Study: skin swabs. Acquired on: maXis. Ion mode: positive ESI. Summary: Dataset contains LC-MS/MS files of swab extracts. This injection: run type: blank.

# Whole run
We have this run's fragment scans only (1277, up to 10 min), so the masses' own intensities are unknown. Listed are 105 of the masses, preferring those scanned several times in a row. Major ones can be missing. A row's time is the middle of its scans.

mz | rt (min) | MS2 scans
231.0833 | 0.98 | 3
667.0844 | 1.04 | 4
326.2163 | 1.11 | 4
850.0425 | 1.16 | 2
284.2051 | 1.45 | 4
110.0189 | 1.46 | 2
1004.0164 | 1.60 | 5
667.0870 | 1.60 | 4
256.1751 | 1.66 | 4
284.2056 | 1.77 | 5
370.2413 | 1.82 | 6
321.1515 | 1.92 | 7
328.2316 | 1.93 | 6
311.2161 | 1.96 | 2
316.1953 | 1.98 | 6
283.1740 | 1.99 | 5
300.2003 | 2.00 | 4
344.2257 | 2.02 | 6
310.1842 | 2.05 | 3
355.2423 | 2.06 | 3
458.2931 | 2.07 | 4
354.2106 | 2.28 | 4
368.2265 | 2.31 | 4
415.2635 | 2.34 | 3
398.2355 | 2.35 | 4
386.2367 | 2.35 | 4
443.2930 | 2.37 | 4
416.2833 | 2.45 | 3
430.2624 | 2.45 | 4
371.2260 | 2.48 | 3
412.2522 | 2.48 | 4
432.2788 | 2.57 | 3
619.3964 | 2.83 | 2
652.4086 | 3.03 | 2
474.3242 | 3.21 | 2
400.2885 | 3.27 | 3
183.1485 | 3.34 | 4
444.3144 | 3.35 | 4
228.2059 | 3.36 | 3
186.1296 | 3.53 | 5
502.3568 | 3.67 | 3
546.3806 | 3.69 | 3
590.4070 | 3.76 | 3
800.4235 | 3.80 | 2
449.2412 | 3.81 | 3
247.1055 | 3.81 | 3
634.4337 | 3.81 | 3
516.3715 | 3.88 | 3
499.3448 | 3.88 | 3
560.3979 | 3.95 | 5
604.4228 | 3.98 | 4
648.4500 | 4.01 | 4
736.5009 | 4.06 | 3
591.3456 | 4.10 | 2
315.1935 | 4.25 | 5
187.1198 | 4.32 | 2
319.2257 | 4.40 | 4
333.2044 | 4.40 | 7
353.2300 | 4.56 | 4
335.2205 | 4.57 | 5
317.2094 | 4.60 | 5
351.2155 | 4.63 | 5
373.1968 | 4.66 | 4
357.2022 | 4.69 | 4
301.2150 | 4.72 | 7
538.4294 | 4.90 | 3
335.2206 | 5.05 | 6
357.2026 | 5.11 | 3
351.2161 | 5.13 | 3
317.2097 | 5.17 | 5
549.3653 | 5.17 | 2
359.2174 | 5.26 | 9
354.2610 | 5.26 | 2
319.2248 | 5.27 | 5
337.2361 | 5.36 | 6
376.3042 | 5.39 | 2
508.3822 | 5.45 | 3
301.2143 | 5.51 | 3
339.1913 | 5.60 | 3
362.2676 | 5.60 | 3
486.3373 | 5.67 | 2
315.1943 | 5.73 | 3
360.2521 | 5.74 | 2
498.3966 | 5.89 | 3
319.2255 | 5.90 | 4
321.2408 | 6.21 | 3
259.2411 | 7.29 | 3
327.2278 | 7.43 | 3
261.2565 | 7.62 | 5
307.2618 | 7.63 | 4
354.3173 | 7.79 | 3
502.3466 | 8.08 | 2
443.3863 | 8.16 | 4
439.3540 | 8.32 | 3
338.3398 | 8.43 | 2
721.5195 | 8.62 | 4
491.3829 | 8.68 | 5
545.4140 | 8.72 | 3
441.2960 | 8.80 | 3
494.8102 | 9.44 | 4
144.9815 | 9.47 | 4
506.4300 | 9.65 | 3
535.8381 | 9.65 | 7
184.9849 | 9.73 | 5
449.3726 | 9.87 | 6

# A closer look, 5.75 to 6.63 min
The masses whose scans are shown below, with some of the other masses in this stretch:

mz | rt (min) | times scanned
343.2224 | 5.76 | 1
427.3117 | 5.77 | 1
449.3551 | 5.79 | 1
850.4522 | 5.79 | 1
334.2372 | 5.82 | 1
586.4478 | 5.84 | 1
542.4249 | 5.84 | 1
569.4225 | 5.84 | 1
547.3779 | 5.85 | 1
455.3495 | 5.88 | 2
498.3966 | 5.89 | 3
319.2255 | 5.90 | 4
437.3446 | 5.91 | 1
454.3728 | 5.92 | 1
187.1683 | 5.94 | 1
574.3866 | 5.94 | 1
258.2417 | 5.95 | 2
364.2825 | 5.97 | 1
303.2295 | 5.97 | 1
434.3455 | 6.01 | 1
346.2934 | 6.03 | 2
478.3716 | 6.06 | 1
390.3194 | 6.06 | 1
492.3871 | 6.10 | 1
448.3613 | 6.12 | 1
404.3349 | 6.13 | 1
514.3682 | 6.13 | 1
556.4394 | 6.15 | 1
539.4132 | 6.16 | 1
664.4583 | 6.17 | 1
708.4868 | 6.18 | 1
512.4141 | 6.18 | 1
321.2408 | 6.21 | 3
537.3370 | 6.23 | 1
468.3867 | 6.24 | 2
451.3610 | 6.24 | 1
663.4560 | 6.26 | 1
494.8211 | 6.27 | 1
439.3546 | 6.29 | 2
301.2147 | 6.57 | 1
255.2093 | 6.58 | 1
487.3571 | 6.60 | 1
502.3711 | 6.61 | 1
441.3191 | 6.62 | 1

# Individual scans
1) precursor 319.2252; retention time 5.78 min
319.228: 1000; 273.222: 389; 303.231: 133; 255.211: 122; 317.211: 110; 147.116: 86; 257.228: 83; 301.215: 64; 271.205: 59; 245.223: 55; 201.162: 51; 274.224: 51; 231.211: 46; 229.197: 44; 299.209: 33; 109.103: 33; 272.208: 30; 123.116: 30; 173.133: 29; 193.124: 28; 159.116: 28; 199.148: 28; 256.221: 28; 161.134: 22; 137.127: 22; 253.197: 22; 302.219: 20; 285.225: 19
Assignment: Composition C20H31O3+; not identified further. (p = 1.00).
Peak formulas, by exact mass: 319.228 C20H31O3+ (precursor); 301.215 C20H29O2+ (H2O lost); 273.222 C19H29O+ (CH2O2 lost); 271.205 C19H27O+ (CH4O2 lost); 257.228 C19H29+ (CH2O3 lost); 255.211 C19H27+ (CH2O2 + H2O lost); 253.197 C19H25+; 231.211 C17H27+ (C3H4O3 lost); 229.197 C17H25+ (C3H6O3 lost); 201.162 C15H21+; 199.148 C15H19+; 193.124 C12H17O2+; 173.133 C13H17+; 161.134 C12H17+; 159.116 C12H15+; 147.116 C11H15+; 123.116 C9H15+; 109.103 C8H13+

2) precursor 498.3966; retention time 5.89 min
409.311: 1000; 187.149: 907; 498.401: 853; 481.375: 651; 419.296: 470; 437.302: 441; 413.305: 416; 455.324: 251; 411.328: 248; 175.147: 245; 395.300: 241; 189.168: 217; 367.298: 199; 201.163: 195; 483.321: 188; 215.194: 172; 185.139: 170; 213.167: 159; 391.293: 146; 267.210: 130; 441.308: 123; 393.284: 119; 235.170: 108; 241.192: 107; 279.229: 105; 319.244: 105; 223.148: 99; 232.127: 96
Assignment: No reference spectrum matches. Formula candidates: C29H56NO3S+ 0.19.

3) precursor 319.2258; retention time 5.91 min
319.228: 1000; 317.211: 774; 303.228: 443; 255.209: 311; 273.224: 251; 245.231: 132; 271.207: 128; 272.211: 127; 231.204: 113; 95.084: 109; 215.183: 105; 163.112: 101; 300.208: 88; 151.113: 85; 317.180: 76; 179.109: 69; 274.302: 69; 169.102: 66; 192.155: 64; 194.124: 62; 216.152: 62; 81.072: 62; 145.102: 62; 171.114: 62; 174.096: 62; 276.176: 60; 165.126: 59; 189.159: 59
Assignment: Composition C20H31O3+; not identified further.

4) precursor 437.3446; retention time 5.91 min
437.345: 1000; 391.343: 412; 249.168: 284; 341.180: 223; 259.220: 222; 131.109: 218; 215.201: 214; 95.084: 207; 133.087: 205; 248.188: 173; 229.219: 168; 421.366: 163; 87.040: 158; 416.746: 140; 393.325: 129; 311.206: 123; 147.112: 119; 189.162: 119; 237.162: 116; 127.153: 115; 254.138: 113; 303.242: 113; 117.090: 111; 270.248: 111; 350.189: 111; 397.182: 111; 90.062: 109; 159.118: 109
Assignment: Best ion formula, uncertain: C30H45O2+. This scan alone may not settle the call. Some main peaks are unassigned, so the spectrum may be mixed.

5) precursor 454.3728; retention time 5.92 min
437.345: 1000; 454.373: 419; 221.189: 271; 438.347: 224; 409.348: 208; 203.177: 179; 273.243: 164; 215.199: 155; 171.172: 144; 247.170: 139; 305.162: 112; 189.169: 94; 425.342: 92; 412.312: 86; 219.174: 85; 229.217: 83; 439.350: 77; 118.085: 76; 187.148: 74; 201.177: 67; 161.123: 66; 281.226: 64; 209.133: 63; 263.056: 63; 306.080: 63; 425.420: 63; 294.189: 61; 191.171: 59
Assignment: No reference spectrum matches. Formula candidates: C30H48NO2+ 0.26. Precursor loses NH3 to 437.345, CH3NO to 409.348. Fragments with one fitting formula: 118.085 C5H12NO2+.

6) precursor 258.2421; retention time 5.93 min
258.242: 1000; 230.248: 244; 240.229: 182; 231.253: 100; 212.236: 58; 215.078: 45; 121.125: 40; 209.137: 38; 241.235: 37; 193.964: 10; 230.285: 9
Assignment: Best ion formula, uncertain: C15H32NO2+. This scan alone may not settle the call. (p = 0.74).
Peak formulas, by exact mass: 258.242 C15H32NO2+ (precursor); 240.229 C15H30NO+ (H2O lost); 230.248 C14H32NO+ (CO lost); 212.236 C14H30N+ (CH2O2 lost)

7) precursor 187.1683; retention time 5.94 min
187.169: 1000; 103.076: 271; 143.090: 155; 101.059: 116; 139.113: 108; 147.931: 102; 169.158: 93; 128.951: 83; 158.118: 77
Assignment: C11H23O2+; most likely C11H22O2 as [M+H]+. No structure assigned. (p = 0.92).
Chance of each structure for C11H22O2 [M+H]+: 0.44 hexyl 2-methylbutanoate, CCCCCCOC(=O)C(C)CC; 0.13 Nonyl acetate, CCCCCCCCCOC(C)=O; 0.05 Methyl decanoate, CCCCCCCCCC(=O)OC; 0.05 Hexyl isovalerate, CCCCCCOC(=O)CC(C)C; 0.33 none of these
Peak formulas, by exact mass: 187.169 C11H23O2+ (precursor); 169.158 C11H21O+ (H2O lost); 139.113 C9H15O+; 103.076 C5H11O2+ (C6H12 lost); 101.059 C5H9O2+ (C6H14 lost)

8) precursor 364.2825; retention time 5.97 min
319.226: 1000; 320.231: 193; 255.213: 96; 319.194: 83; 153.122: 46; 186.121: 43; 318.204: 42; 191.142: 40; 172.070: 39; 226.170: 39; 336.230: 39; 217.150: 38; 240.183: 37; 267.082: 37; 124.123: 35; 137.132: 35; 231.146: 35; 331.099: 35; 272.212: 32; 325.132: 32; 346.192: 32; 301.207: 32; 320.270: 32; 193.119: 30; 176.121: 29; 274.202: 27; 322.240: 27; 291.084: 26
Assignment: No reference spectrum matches. Formula candidates: C22H38NO3+ 0.52. The first would be C22H37NO3 as [M+H]+. Under C22H38NO3+: assigned product ions: 319.226 C20H31O3+, 255.213 C19H27+. Precursor loses C2H7N to 319.226.

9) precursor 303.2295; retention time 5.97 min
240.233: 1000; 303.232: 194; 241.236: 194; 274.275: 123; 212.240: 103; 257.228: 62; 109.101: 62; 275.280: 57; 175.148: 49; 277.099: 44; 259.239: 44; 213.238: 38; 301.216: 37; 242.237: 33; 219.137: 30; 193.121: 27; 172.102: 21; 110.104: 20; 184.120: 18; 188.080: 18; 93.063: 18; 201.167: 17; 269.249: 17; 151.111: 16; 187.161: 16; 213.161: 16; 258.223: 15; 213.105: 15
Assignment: Best ion formula, uncertain: C20H31O2+. This scan alone may not settle the call. Some main peaks are unassigned, so the spectrum may be mixed.

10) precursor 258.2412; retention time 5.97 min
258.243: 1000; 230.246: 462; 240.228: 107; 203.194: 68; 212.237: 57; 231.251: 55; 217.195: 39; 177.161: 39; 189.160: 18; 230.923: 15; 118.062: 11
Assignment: Best ion formula, uncertain: C15H32NO2+. This scan alone may not settle the call. (p = 0.73).
Peak formulas, by exact mass: 258.243 C15H32NO2+ (precursor); 230.246 C14H32NO+ (CO lost); 212.237 C14H30N+ (CH2O2 lost)

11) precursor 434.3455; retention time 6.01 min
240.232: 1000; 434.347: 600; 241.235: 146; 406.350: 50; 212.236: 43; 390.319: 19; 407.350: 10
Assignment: C23H48NO6+; most likely C23H47NO6 as [M+H]+. No structure assigned. (p = 0.84).
Chance of each structure for C23H47NO6 [M+H]+: 0.23 CCCCCCCCCCCCN(C=O)CCOCCOCCOCCOCCO (in silico); 0.77 none of these
Peak formulas, by exact mass: 434.347 C23H48NO6+ (precursor); 406.350 C22H48NO5+ (CO lost); 240.232 C15H30NO+; 212.236 C14H30N+

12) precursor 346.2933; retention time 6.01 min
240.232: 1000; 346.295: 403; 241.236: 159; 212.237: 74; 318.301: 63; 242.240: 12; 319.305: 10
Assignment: C19H40NO4+; most likely C19H39NO4 as [M+H]+. No structure assigned. (p = 0.82).
Chance of each structure for C19H39NO4 [M+H]+: 0.15 CCCCCCCCCCCCN(C=O)CCOCCOCCO (in silico); 0.85 none of these
Peak formulas, by exact mass: 346.295 C19H40NO4+ (precursor); 318.301 C18H40NO3+ (CO lost); 240.232 C15H30NO+; 212.237 C14H30N+

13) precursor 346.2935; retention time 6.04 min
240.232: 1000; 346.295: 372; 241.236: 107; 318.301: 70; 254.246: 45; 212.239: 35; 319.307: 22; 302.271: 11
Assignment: C19H40NO4+; most likely C19H39NO4 as [M+H]+. No structure assigned. (p = 0.82).
Chance of each structure for C19H39NO4 [M+H]+: 0.15 CCCCCCCCCCCCN(C=O)CCOCCOCCO (in silico); 0.85 none of these
Peak formulas, by exact mass: 346.295 C19H40NO4+ (precursor); 318.301 C18H40NO3+ (CO lost); 254.246 C16H32NO+ (C3H8O3 lost); 240.232 C15H30NO+

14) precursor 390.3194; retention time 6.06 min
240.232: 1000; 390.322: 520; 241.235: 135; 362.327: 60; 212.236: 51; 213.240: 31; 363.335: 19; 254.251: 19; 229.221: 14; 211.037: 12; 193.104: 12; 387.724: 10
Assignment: C21H44NO5+; most likely C21H43NO5 as [M+H]+. No structure assigned. (p = 0.82).
Chance of each structure for C21H43NO5 [M+H]+: 0.23 CCCCCCCCCCCCN(C=O)CCOCCOCCOCCO (in silico); 0.77 none of these
Peak formulas, by exact mass: 390.322 C21H44NO5+ (precursor); 362.327 C20H44NO4+ (CO lost); 240.232 C15H30NO+; 212.236 C14H30N+

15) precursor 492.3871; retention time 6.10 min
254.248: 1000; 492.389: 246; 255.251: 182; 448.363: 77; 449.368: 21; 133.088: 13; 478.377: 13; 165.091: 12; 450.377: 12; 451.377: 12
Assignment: Best ion formula, uncertain: C26H54NO7+. (p = 0.68).
Peak formulas, by exact mass: 492.389 C26H54NO7+ (precursor); 448.363 C24H50NO6+ (C2H4O lost); 254.248 C16H32NO+

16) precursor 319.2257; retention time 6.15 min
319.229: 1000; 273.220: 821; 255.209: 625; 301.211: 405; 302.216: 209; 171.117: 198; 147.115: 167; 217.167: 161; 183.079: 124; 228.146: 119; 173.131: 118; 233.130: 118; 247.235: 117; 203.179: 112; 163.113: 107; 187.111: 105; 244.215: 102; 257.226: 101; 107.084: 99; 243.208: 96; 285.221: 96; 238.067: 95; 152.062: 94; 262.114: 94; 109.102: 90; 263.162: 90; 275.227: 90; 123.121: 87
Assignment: C20H31O3+; most likely C20H30O3 as [M+H]+. No structure assigned. (p = 0.73).
Peak formulas, by exact mass: 319.229 C20H31O3+ (precursor); 273.220 C19H29O+ (CH2O2 lost); 263.162 C16H23O3+ (C4H8 lost); 257.226 C19H29+ (CH2O3 lost); 255.209 C19H27+ (CH2O2 + H2O lost); 243.208 C18H27+ (C2H4O3 lost); 203.179 C15H23+; 187.111 C13H15O+; 173.131 C13H17+; 171.117 C13H15+; 163.113 C11H15O+; 147.115 C11H15+; 109.102 C8H13+; 107.084 C8H11+

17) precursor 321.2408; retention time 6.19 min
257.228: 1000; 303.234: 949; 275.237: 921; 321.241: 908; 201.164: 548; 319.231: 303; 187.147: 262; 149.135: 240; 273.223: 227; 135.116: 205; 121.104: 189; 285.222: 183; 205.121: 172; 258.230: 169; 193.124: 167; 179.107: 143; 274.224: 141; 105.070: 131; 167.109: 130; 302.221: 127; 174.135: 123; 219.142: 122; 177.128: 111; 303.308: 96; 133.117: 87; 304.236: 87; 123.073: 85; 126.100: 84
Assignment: Composition C20H33O3+; not identified further. (p = 0.99).
Peak formulas, by exact mass: 321.241 C20H33O3+ (precursor); 303.234 C20H31O2+ (H2O lost); 285.222 C20H29O+ (2 H2O lost); 275.237 C19H31O+ (CH2O2 lost); 273.223 C19H29O+ (CH4O2 lost); 257.228 C19H29+ (CH2O2 + H2O lost); 205.121 C13H17O2+; 201.164 C15H21+; 193.124 C12H17O2+; 187.147 C14H19+; 179.107 C11H15O2+; 177.128 C12H17O+; 135.116 C10H15+; 105.070 C8H9+

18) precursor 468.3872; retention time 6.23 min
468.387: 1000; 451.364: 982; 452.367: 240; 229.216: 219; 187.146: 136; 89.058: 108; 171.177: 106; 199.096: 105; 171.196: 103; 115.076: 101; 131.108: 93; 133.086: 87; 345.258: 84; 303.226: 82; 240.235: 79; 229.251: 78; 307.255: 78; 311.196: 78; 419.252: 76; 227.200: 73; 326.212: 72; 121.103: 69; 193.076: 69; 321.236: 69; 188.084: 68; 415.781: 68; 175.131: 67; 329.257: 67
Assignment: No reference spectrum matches. Formula: undetermined. Precursor loses NH3 to 451.364. Fragments with one fitting formula: 121.103 C9H13+, 89.058 C4H9O2+.

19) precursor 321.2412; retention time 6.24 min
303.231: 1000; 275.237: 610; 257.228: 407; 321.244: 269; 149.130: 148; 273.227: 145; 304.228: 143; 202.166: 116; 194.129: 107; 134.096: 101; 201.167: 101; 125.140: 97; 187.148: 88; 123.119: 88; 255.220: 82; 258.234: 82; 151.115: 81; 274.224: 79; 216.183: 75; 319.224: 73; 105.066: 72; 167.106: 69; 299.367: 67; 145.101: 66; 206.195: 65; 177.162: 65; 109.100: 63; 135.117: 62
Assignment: C20H33O3+; most likely C20H32O3 as [M+H]+. No structure assigned. (p = 0.75).
Peak formulas, by exact mass: 321.244 C20H33O3+ (precursor); 303.231 C20H31O2+ (H2O lost); 275.237 C19H31O+ (CH2O2 lost); 257.228 C19H29+ (CH2O2 + H2O lost); 187.148 C14H19+; 177.162 C13H21+; 167.106 C10H15O2+; 149.130 C11H17+; 145.101 C11H13+; 135.117 C10H15+; 109.100 C8H13+

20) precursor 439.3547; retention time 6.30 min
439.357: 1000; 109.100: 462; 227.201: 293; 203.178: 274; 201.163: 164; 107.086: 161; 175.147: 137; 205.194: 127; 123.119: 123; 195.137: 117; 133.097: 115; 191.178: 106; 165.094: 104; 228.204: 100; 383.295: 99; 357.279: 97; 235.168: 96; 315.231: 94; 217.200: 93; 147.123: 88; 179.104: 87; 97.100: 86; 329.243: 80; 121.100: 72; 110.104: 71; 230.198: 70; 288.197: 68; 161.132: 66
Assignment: Best ion formula, uncertain: C30H47O2+. (p = 0.87).
Peak formulas, by exact mass: 439.357 C30H47O2+ (precursor); 383.295 C26H39O2+ (C4H8 lost); 357.279 C24H37O2+ (C6H10 lost); 315.231 C21H31O2+; 235.168 C15H23O2+; 227.201 C14H27O2+; 205.194 C15H25+; 203.178 C15H23+; 201.163 C15H21+; 195.137 C12H19O2+; 191.178 C14H23+; 175.147 C13H19+; 161.132 C12H17+; 121.100 C9H13+; 109.100 C8H13+; 107.086 C8H11+; 97.100 C7H13+

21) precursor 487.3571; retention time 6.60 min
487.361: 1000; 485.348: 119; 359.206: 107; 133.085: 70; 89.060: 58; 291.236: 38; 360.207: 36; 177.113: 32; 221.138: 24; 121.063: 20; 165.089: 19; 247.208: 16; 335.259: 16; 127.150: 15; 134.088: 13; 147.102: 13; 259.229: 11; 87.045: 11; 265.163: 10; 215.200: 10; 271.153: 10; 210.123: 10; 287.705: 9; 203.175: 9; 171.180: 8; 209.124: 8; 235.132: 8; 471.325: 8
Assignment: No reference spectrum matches. Formula: undetermined. Fragments with one fitting formula: 89.060 C4H9O2+, 87.045 C4H7O2+.

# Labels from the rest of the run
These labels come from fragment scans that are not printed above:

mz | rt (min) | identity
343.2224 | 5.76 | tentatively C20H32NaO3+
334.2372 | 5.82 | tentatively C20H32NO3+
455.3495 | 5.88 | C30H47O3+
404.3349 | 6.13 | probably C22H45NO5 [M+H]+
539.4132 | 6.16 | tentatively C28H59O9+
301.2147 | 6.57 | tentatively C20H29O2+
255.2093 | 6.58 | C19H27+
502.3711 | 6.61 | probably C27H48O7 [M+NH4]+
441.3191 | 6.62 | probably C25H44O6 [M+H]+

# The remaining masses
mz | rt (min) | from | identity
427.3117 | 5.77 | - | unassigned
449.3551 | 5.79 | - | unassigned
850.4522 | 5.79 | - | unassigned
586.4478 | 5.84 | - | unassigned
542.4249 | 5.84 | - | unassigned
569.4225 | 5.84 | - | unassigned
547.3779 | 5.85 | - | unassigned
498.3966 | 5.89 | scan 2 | unassigned
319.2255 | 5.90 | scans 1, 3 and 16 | probably C20H30O3 [M+H]+
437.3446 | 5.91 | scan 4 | tentatively C30H45O2+ (the spectrum may be mixed)
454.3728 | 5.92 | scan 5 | unassigned
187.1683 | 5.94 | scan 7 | probably C11H22O2 [M+H]+
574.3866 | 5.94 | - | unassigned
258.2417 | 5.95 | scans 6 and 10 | tentatively C15H32NO2+
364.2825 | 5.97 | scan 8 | unassigned
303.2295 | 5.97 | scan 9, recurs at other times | tentatively C20H31O2+ (the spectrum may be mixed) (perhaps background, or a peak's tail)
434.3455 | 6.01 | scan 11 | probably C23H47NO6 [M+H]+, in a PEG-type series, so probably a contaminant
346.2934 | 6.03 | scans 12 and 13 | probably C19H39NO4 [M+H]+, in a PEG-type series, so probably a contaminant
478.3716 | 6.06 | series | probably a PEG-type polymer or detergent, in a series with steps of C2H4O
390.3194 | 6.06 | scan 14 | probably C21H43NO5 [M+H]+, in a PEG-type series, so probably a contaminant
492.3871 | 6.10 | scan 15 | tentatively C26H54NO7+
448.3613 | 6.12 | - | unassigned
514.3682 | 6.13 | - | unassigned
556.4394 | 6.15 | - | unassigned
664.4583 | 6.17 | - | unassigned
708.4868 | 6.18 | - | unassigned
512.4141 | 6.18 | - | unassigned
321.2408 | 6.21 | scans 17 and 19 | probably C20H32O3 [M+H]+
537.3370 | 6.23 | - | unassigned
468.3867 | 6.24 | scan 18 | unassigned
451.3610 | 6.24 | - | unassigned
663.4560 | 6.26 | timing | probably [2M+Na]+ of the molecule that gives 321.2408 (C20H32O3)
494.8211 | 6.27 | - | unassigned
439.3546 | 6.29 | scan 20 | tentatively C30H47O2+
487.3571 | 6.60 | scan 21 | unassigned

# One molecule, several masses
- At 6.21 min, 2 masses probably come from one molecule, C20H32O3: 321.2408 [M+H]+ and 663.4560 [2M+Na]+.